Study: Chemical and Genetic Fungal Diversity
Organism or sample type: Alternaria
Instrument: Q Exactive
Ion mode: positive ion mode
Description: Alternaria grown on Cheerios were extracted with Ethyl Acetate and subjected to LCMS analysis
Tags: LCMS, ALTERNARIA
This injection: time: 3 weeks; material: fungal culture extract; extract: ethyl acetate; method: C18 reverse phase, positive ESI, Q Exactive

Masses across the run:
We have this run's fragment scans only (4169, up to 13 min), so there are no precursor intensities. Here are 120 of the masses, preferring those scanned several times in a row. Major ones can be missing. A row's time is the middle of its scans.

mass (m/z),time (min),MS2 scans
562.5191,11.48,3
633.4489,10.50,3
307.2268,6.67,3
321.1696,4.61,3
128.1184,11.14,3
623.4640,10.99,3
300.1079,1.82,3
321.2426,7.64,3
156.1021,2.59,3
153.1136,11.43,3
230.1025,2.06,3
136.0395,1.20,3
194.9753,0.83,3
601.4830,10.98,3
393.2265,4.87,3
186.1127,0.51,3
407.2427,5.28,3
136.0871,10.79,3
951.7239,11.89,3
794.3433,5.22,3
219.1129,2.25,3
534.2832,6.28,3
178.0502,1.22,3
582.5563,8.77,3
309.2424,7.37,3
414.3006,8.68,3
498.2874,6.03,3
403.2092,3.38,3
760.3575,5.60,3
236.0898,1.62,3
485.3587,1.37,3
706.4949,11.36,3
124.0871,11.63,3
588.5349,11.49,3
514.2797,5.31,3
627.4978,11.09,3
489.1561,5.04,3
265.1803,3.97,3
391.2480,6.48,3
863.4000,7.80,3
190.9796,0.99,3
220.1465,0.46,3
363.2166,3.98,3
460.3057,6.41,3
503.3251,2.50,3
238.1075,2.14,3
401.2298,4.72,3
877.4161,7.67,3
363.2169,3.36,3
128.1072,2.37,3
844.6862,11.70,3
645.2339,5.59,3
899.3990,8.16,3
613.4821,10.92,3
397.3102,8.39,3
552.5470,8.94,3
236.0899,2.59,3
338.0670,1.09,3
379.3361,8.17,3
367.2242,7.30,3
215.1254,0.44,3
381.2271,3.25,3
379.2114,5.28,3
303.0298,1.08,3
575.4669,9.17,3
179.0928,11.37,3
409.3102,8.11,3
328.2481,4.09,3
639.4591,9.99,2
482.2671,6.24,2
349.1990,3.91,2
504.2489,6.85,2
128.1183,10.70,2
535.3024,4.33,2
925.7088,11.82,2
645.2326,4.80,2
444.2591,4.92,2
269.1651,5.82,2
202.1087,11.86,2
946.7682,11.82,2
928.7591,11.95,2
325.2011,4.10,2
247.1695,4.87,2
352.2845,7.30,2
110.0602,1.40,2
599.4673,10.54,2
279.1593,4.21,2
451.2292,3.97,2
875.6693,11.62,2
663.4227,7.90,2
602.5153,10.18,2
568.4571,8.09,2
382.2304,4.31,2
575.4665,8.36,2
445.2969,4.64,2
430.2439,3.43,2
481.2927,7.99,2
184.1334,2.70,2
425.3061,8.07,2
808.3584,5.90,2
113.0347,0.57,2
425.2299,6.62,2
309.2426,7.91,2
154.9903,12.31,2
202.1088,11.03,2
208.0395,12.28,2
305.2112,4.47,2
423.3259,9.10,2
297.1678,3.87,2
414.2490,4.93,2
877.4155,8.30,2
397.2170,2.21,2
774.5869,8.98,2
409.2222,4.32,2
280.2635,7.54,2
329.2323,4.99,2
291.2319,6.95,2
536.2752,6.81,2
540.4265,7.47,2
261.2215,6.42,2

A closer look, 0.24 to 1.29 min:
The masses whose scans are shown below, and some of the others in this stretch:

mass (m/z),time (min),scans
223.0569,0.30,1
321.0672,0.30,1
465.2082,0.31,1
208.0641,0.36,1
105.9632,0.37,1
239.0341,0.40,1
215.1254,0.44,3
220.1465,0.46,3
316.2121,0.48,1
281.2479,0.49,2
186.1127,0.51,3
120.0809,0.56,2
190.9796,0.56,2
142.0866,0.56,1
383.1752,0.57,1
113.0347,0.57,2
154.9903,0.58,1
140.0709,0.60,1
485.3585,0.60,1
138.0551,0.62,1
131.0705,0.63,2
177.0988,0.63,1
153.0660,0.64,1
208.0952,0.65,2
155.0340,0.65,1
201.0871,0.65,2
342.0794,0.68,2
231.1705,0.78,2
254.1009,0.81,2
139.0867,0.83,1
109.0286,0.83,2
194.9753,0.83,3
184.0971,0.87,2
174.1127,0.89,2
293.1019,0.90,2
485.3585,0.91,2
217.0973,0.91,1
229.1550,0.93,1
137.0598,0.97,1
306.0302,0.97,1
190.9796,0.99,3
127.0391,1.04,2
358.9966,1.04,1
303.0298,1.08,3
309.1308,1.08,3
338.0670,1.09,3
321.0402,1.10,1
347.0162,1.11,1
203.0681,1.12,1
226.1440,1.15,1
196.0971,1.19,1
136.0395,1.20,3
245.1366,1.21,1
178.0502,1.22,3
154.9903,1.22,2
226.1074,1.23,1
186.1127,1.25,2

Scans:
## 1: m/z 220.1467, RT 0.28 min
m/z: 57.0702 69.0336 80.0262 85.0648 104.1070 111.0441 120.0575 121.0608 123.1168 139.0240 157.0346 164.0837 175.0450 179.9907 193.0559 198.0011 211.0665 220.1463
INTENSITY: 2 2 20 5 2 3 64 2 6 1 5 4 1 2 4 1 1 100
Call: Likely formula C11H22ClNO ([M+H]+, ion C11H23ClNO+).
Peaks: m/z 220.1463 C11H23ClNO+ precursor; m/z 164.0837 C7H15ClNO+ (loss of C4H8); m/z 123.1168 C9H15+; m/z 120.0575 C5H11ClN+; m/z 85.0648 C5H9O+; m/z 80.0262 C2H7ClN+
Ranked candidates for C11H22ClNO [M+H]+: CC1(C)CC(O)CC(C)(C)N1CCCl (in silico) 16%; something else 84%

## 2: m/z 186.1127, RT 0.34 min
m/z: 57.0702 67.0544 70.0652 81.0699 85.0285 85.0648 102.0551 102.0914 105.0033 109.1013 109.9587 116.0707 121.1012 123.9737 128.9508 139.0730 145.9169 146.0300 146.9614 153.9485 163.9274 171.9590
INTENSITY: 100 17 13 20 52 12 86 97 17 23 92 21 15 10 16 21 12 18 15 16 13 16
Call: Tentative composition C9H16NO3+.
Peaks: m/z 116.0707 C5H10NO2+ (loss of C4H6O); m/z 109.1013 C8H13+ (loss of CH3NO3); m/z 102.0914 C5H12NO+ (loss of C4H4O2); m/z 102.0551 C4H8NO2+ (loss of C5H8O); m/z 85.0648 C5H9O+; m/z 85.0285 C4H5O2+; m/z 81.0699 C6H9+; m/z 70.0652 C4H8N+; m/z 67.0544 C5H7+; m/z 57.0702 C4H9+

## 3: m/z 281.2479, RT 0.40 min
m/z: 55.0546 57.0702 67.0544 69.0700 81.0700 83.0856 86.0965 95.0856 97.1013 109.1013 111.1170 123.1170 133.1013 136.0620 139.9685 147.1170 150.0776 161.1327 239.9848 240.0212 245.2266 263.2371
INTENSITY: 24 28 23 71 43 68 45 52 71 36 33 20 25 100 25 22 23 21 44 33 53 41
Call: Losses from the precursor: H2O to 263.2371, 2 H2O to 245.2266. By mass alone: 123.1170 C9H15+, 111.1170 C8H15+, 109.1013 C8H13+, 97.1013 C7H13+, 95.0856 C7H11+, 83.0856 C6H11+, 81.0700 C6H9+, 69.0700 C5H9+, 67.0544 C5H7+, 57.0702 C4H9+, 55.0546 C4H7+.

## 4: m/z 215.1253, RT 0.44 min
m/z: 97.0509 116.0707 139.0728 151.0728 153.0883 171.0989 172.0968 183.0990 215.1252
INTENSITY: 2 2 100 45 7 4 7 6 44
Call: [M+H]+ of C7H14N6O2; best candidate, uncertain: 2-N,4-N-bis(methoxymethyl)-1,3,5-triazine-2,4,6-triamine, COCNc1nc(N)nc(NCOC)n1.
Peaks: m/z 215.1252 C7H15N6O2+ precursor; m/z 183.0990 C6H11N6O+ (loss of CH4O)
Ranked candidates for C7H14N6O2 [M+H]+: 2-N,4-N-bis(methoxymethyl)-1,3,5-triazine-2,4,6-triamine, COCNc1nc(N)nc(NCOC)n1 67%; 2-N,2-N-bis(methoxymethyl)-1,3,5-triazine-2,4,6-triamine, COCN(COC)c1nc(N)nc(N)n1 10%; something else 23%

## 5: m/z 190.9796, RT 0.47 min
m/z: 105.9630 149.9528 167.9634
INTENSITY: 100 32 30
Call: Likely inorganic or metal-containing ion.

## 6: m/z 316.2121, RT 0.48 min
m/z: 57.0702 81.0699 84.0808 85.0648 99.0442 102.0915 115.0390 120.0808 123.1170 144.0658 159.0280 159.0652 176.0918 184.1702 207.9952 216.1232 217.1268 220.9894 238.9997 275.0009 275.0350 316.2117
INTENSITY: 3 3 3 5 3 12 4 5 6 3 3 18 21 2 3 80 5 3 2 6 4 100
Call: [M+H]+ of C16H29NO5; best candidate, uncertain: COC(=O)CCC(=O)OCCN1C(C)(C)CC(O)CC1(C)C.
Peaks: m/z 316.2117 C16H30NO5+ precursor; m/z 216.1232 C10H18NO4+; m/z 176.0918 C7H14NO4+; m/z 159.0652 C7H11O4+; m/z 159.0280 C6H7O5+; m/z 123.1170 C9H15+; m/z 120.0808 C8H10N+; m/z 115.0390 C5H7O3+; m/z 102.0915 C5H12NO+; m/z 85.0648 C5H9O+; m/z 81.0699 C6H9+
Ranked candidates for C16H29NO5 [M+H]+: COC(=O)CCC(=O)OCCN1C(C)(C)CC(O)CC1(C)C 63%; C=C(CC(=O)OC)OOCCN1C(C)(C)CC(O)CC1(C)C 6%; COC(=O)CCC(=O)OCCN1C(C)(C)CCC(O)C1(C)C 3%; something else 28%

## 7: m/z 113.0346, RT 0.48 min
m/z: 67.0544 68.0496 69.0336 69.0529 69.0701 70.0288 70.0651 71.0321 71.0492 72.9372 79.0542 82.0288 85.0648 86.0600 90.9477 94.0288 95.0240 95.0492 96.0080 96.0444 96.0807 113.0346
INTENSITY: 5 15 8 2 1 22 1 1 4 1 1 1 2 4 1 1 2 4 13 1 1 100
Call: [M+H]+ of C4H4N2O2, probably Uracil, O=c1cc[nH]c(=O)[nH]1.

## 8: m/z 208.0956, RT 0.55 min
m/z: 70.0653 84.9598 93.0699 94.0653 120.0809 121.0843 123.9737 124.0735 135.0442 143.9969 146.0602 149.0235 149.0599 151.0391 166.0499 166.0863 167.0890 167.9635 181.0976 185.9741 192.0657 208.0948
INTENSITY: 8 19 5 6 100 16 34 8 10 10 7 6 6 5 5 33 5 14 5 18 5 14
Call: By mass alone: 120.0809 C8H10N+, 94.0653 C6H8N+, 93.0699 C7H9+, 70.0653 C4H8N+.

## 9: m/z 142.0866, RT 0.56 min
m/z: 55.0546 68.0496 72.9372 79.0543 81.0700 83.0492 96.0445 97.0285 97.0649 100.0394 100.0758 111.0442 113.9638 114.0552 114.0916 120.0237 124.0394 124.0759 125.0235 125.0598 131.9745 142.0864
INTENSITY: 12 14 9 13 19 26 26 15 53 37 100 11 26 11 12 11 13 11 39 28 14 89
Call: Ion formula C7H12NO2+; adduct and structure open.
Peaks: m/z 142.0864 C7H12NO2+ precursor; m/z 125.0598 C7H9O2+ (loss of NH3); m/z 124.0759 C7H10NO+ (loss of H2O); m/z 114.0916 C6H12NO+ (loss of CO); m/z 114.0552 C5H8NO2+ (loss of C2H4); m/z 111.0442 C6H7O2+ (loss of CH5N); m/z 100.0758 C5H10NO+ (loss of C2H2O); m/z 100.0394 C4H6NO2+ (loss of C3H6); m/z 97.0649 C6H9O+ (loss of CH3NO); m/z 97.0285 C5H5O2+ (loss of C2H7N); m/z 96.0445 C5H6NO+ (loss of C2H6O); m/z 83.0492 C5H7O+ (loss of C2H5NO); m/z 81.0700 C6H9+ (loss of CH3NO2); m/z 79.0543 C6H7+ (loss of CH5NO2); m/z 68.0496 C4H6N+ (loss of C3H6O2); m/z 55.0546 C4H7+ (loss of C3H5NO2)

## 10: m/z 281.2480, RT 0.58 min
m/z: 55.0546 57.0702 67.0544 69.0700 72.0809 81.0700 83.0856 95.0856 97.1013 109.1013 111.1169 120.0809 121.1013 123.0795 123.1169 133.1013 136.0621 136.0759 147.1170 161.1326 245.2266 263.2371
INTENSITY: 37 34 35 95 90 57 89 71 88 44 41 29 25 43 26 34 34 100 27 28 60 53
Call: Losses from the precursor: H2O to 263.2371, 2 H2O to 245.2266. By mass alone: 123.1169 C9H15+, 111.1169 C8H15+, 109.1013 C8H13+, 97.1013 C7H13+, 95.0856 C7H11+, 83.0856 C6H11+, 81.0700 C6H9+, 72.0809 C4H10N+, 69.0700 C5H9+, 67.0544 C5H7+, 57.0702 C4H9+, 55.0546 C4H7+.

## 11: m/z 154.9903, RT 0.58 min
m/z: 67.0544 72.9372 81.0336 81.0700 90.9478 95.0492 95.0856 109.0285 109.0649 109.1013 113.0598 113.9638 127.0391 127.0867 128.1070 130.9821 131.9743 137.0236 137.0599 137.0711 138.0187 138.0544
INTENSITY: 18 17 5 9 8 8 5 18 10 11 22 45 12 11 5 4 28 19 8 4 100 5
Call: Likely iron adduct ion: FeC4H7N2O+.

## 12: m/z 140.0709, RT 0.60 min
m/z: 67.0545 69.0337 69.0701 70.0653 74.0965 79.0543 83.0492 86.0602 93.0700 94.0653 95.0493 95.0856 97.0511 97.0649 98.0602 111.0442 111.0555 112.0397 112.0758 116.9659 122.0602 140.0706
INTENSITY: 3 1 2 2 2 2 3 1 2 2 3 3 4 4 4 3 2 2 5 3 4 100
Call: Ion formula C7H10NO2+; adduct and structure open. Possibly formed in the source.
Peaks: m/z 140.0706 C7H10NO2+ precursor; m/z 122.0602 C7H8NO+ (loss of H2O); m/z 112.0758 C6H10NO+ (loss of CO); m/z 112.0397 C5H6NO2+ (loss of C2H4); m/z 111.0442 C6H7O2+ (loss of CH3N); m/z 98.0602 C5H8NO+ (loss of C2H2O); m/z 97.0649 C6H9O+ (loss of HNCO); m/z 95.0493 C6H7O+ (loss of CH3NO); m/z 94.0653 C6H8N+ (loss of CH2O2); m/z 86.0602 C4H8NO+ (loss of C3H2O); m/z 83.0492 C5H7O+ (loss of C2H3NO); m/z 79.0543 C6H7+ (loss of CH3NO2); m/z 70.0653 C4H8N+ (loss of C3H2O2); m/z 69.0701 C5H9+ (loss of C2HNO2); m/z 69.0337 C4H5O+ (loss of C3H5NO); m/z 67.0545 C5H7+ (loss of C2H3NO2)

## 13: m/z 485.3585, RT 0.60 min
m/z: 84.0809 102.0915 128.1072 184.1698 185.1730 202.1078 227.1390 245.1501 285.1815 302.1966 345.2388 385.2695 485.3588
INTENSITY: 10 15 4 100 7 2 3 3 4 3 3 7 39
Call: Tentative composition C26H49N2O6+.
Peaks: m/z 485.3588 C26H49N2O6+ precursor; m/z 385.2695 C20H37N2O5+; m/z 184.1698 C11H22NO+; m/z 102.0915 C5H12NO+; m/z 84.0809 C5H10N+
Ranked candidates for C26H48N2O6 [M+H]+: CC1(C)CC(O)CC(C)(C)N1CCOC(=O)CCC(=O)OCCN1C(C)(C)CC(O)CC1(C)C (in silico) 16%; something else 84%

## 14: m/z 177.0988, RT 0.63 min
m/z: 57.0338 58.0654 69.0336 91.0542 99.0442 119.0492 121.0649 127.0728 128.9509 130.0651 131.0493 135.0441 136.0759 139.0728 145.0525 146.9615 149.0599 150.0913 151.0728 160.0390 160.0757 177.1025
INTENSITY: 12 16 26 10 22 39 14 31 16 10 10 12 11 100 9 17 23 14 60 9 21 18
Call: By mass alone: 69.0336 C4H5O+, 58.0654 C3H8N+, 57.0338 C3H5O+.

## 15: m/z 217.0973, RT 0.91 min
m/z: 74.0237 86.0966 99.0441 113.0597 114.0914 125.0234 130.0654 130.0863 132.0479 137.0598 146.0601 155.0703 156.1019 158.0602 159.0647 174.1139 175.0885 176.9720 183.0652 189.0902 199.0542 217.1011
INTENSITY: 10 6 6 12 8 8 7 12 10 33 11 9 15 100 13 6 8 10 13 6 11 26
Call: Likely formula C12H12N2O2 ([M+H]+, ion C12H13N2O2+).
Peaks: m/z 158.0602 C10H8NO+ (loss of C2H5NO); m/z 146.0601 C9H8NO+ (loss of C3H5NO); m/z 137.0598 C8H9O2+ (loss of C4H4N2); m/z 130.0654 C9H8N+ (loss of C3H5NO2); m/z 113.0597 C6H9O2+; m/z 99.0441 C5H7O2+; m/z 74.0237 C2H4NO2+

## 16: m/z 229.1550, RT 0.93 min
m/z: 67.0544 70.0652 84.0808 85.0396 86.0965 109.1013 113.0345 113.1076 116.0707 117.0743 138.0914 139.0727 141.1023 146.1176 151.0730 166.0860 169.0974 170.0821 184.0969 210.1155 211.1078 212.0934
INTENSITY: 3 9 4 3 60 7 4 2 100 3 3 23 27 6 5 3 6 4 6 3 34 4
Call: Likely formula C11H20N2O3 ([M+H]+, ion C11H21N2O3+).
Peaks: m/z 184.0969 C9H14NO3+ (loss of C2H7N); m/z 169.0974 C8H13N2O2+ (loss of C3H8O); m/z 146.1176 C7H16NO2+ (loss of C4H5NO); m/z 141.1023 C7H13N2O+ (loss of C4H8O2); m/z 116.0707 C5H10NO2+; m/z 113.0345 C4H5N2O2+; m/z 109.1013 C8H13+; m/z 86.0965 C5H12N+; m/z 84.0808 C5H10N+; m/z 70.0652 C4H8N+

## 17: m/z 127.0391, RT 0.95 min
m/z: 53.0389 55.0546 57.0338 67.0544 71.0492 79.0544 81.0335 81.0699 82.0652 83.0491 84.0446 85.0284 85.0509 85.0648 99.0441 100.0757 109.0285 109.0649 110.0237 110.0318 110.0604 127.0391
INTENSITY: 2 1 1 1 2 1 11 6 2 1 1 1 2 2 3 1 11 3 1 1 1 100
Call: Ion formula C6H7O3+; adduct and structure open.
Peaks: m/z 127.0391 C6H7O3+ precursor; m/z 109.0285 C6H5O2+ (loss of H2O); m/z 99.0441 C5H7O2+ (loss of CO); m/z 85.0284 C4H5O2+ (loss of C2H2O); m/z 83.0491 C5H7O+ (loss of CO2); m/z 81.0335 C5H5O+ (loss of CH2O2); m/z 71.0492 C4H7O+ (loss of C2O2); m/z 57.0338 C3H5O+ (loss of C3H2O2); m/z 55.0546 C4H7+ (loss of C2O3); m/z 53.0389 C4H5+ (loss of C2H2O3)

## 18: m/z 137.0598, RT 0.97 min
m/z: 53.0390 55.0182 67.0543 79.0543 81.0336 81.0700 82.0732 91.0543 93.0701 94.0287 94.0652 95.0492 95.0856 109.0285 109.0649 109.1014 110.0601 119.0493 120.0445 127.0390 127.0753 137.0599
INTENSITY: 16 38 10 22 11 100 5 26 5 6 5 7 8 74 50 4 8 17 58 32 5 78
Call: Ion formula C8H9O2+; adduct and structure open.
Peaks: m/z 137.0599 C8H9O2+ precursor; m/z 119.0493 C8H7O+ (loss of H2O); m/z 109.0649 C7H9O+ (loss of CO); m/z 109.0285 C6H5O2+ (loss of C2H4); m/z 95.0492 C6H7O+ (loss of C2H2O); m/z 93.0701 C7H9+ (loss of CO2); m/z 91.0543 C7H7+ (loss of CH2O2); m/z 81.0700 C6H9+ (loss of C2O2); m/z 81.0336 C5H5O+ (loss of C3H4O); m/z 79.0543 C6H7+ (loss of C2H2O2); m/z 67.0543 C5H7+ (loss of C3H2O2); m/z 55.0182 C3H3O+ (loss of C5H6O); m/z 53.0390 C4H5+ (loss of C4H4O2)

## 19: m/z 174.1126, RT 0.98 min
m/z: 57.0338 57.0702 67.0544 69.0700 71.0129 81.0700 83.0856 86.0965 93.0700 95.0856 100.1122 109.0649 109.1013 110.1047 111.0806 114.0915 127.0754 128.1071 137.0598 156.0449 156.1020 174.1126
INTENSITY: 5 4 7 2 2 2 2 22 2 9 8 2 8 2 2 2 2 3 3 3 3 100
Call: Likely formula C8H15NO3 ([M+H]+, ion C8H16NO3+).
Peaks: m/z 174.1126 C8H16NO3+ precursor; m/z 156.1020 C8H14NO2+ (loss of H2O); m/z 128.1071 C7H14NO+ (loss of CH2O2); m/z 127.0754 C7H11O2+ (loss of CH5NO); m/z 114.0915 C6H12NO+ (loss of C2H4O2); m/z 111.0806 C7H11O+ (loss of CH5NO2); m/z 109.0649 C7H9O+; m/z 100.1122 C6H14N+ (loss of C2H2O3); m/z 95.0856 C7H11+ (loss of CH5NO3); m/z 93.0700 C7H9+; m/z 86.0965 C5H12N+ (loss of C3H4O3); m/z 83.0856 C6H11+ (loss of C2H5NO3); m/z 81.0700 C6H9+ (loss of C2H7NO3); m/z 71.0129 C3H3O2+; m/z 69.0700 C5H9+; m/z 67.0544 C5H7+; m/z 57.0702 C4H9+; m/z 57.0338 C3H5O+

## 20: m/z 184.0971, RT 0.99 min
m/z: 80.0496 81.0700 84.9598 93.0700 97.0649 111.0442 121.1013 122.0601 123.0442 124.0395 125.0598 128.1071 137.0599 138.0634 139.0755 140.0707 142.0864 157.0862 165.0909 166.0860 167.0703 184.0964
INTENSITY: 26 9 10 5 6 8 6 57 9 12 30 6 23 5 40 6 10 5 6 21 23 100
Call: Ion formula C9H14NO3+; adduct and structure open.
Peaks: m/z 184.0964 C9H14NO3+ precursor; m/z 167.0703 C9H11O3+ (loss of NH3); m/z 166.0860 C9H12NO2+ (loss of H2O); m/z 157.0862 C8H13O3+ (loss of HCN); m/z 142.0864 C7H12NO2+ (loss of C2H2O); m/z 140.0707 C7H10NO2+ (loss of C2H4O); m/z 139.0755 C8H11O2+ (loss of CH3NO); m/z 137.0599 C8H9O2+ (loss of CH5NO); m/z 128.1071 C7H14NO+ (loss of C2O2); m/z 125.0598 C7H9O2+ (loss of C2H5NO); m/z 124.0395 C6H6NO2+ (loss of C3H8O); m/z 123.0442 C7H7O2+ (loss of C2H7NO); m/z 122.0601 C7H8NO+ (loss of C2H6O2); m/z 111.0442 C6H7O2+ (loss of C3H7NO); m/z 97.0649 C6H9O+ (loss of C3H5NO2); m/z 93.0700 C7H9+ (loss of C2H5NO3); m/z 81.0700 C6H9+; m/z 80.0496 C5H6N+

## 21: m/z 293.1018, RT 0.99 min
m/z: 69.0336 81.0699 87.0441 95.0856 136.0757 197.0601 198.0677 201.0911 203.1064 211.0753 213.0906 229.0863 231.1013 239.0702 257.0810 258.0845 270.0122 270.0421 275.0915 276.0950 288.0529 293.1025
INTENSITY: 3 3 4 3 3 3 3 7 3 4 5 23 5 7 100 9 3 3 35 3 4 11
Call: Level 3: C15H16O6 | [M+H]+ | Altenuene or isomer | C1C(O)C(O)C=C2c3cc(OC)cc(O)c3C(=O)OC12C.
Peaks: m/z 293.1025 C15H17O6+ precursor; m/z 275.0915 C15H15O5+ (loss of H2O); m/z 257.0810 C15H13O4+ (loss of 2 H2O); m/z 239.0702 C15H11O3+ (loss of 3 H2O); m/z 231.1013 C14H15O3+ (loss of CH2O3); m/z 229.0863 C14H13O3+ (loss of CH2O2 + H2O); m/z 213.0906 C14H13O2+ (loss of CH4O4); m/z 211.0753 C14H11O2+; m/z 203.1064 C13H15O2+ (loss of C2H2O4); m/z 201.0911 C13H13O2+ (loss of C2H4O4); m/z 197.0601 C13H9O2+; m/z 69.0336 C4H5O+

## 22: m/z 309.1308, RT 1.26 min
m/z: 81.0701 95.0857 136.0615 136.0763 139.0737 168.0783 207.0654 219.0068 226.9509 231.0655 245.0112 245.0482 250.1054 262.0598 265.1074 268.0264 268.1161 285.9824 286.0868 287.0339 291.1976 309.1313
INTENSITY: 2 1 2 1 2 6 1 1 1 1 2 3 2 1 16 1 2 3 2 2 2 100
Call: Tentative composition C14H22NaO6+. A better scan would help confirm this.

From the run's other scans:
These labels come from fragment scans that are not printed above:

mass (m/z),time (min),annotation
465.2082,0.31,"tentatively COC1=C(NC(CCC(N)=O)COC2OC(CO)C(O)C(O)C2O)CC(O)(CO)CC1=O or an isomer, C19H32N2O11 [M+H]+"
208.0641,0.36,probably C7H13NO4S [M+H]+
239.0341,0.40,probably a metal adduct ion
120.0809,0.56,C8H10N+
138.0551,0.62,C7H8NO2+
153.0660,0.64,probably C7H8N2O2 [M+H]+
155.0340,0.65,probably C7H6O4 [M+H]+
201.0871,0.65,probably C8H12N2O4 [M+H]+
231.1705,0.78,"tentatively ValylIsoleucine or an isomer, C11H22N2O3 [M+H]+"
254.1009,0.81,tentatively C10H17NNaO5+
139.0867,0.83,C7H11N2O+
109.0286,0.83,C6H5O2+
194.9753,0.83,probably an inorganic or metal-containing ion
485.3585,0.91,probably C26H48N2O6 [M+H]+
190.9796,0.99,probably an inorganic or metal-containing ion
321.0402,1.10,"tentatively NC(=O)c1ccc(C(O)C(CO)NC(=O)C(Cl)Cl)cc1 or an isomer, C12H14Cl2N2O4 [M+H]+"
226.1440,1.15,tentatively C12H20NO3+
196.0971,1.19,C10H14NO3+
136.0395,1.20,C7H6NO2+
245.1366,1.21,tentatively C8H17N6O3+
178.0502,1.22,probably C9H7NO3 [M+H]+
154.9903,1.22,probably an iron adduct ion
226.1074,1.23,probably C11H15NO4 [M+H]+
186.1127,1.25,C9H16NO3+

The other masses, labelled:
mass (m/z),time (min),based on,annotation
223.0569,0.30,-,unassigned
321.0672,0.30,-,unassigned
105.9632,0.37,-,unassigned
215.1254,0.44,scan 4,"tentatively 2-N,4-N-bis(methoxymethyl)-1,3,5-triazine-2,4,6-triamine, C7H14N6O2 [M+H]+, usually a lab contaminant"
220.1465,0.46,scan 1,probably C11H22ClNO [M+H]+
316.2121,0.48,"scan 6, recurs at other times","tentatively COC(=O)CCC(=O)OCCN1C(C)(C)CC(O)CC1(C)C, C16H29NO5 [M+H]+, usually a lab contaminant (perhaps background, or a peak's tail)"
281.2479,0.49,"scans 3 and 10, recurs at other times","unassigned (perhaps background, or a peak's tail)"
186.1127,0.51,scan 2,tentatively C9H16NO3+
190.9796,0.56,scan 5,probably an inorganic or metal-containing ion
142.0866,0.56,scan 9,C7H12NO2+
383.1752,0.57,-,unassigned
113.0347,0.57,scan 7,"likely Uracil, C4H4N2O2 [M+H]+"
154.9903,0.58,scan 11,probably an iron adduct ion
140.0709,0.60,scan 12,C7H10NO2+
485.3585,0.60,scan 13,tentatively C26H49N2O6+
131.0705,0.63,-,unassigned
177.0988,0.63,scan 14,unassigned
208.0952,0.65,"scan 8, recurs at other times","unassigned (perhaps background, or a peak's tail)"
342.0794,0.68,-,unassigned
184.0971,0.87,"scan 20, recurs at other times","C9H14NO3+ (perhaps background, or a peak's tail)"
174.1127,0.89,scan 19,probably C8H15NO3 [M+H]+
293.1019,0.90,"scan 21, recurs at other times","tentatively Altenuene or an isomer, C15H16O6 [M+H]+ (perhaps background, or a peak's tail)"
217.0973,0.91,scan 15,probably C12H12N2O2 [M+H]+
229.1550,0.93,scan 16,probably C11H20N2O3 [M+H]+
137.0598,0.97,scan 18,C8H9O2+
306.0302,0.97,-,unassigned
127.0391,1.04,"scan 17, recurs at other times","C6H7O3+ (perhaps background, or a peak's tail)"
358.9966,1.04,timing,probably [M+K]+ of the molecule that gives 321.0402 (tentatively NC(=O)c1ccc(C(O)C(CO)NC(=O)C(Cl)Cl)cc1 or an isomer)
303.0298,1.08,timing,probably [M+H-H2O]+ of the molecule that gives 321.0402 (tentatively NC(=O)c1ccc(C(O)C(CO)NC(=O)C(Cl)Cl)cc1 or an isomer)
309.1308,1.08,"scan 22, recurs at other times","tentatively C14H22NaO6+ (perhaps background, or a peak's tail)"
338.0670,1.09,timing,probably [M+NH4]+ of the molecule that gives 321.0402 (tentatively NC(=O)c1ccc(C(O)C(CO)NC(=O)C(Cl)Cl)cc1 or an isomer)
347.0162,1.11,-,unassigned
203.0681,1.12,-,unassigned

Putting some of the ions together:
- At 1.10 min, 4 masses probably come from one molecule, tentatively NC(=O)c1ccc(C(O)C(CO)NC(=O)C(Cl)Cl)cc1 or an isomer (C12H14Cl2N2O4): 321.0402 [M+H]+, 338.0670 [M+NH4]+, 358.9966 [M+K]+ and 303.0298 [M+H-H2O]+.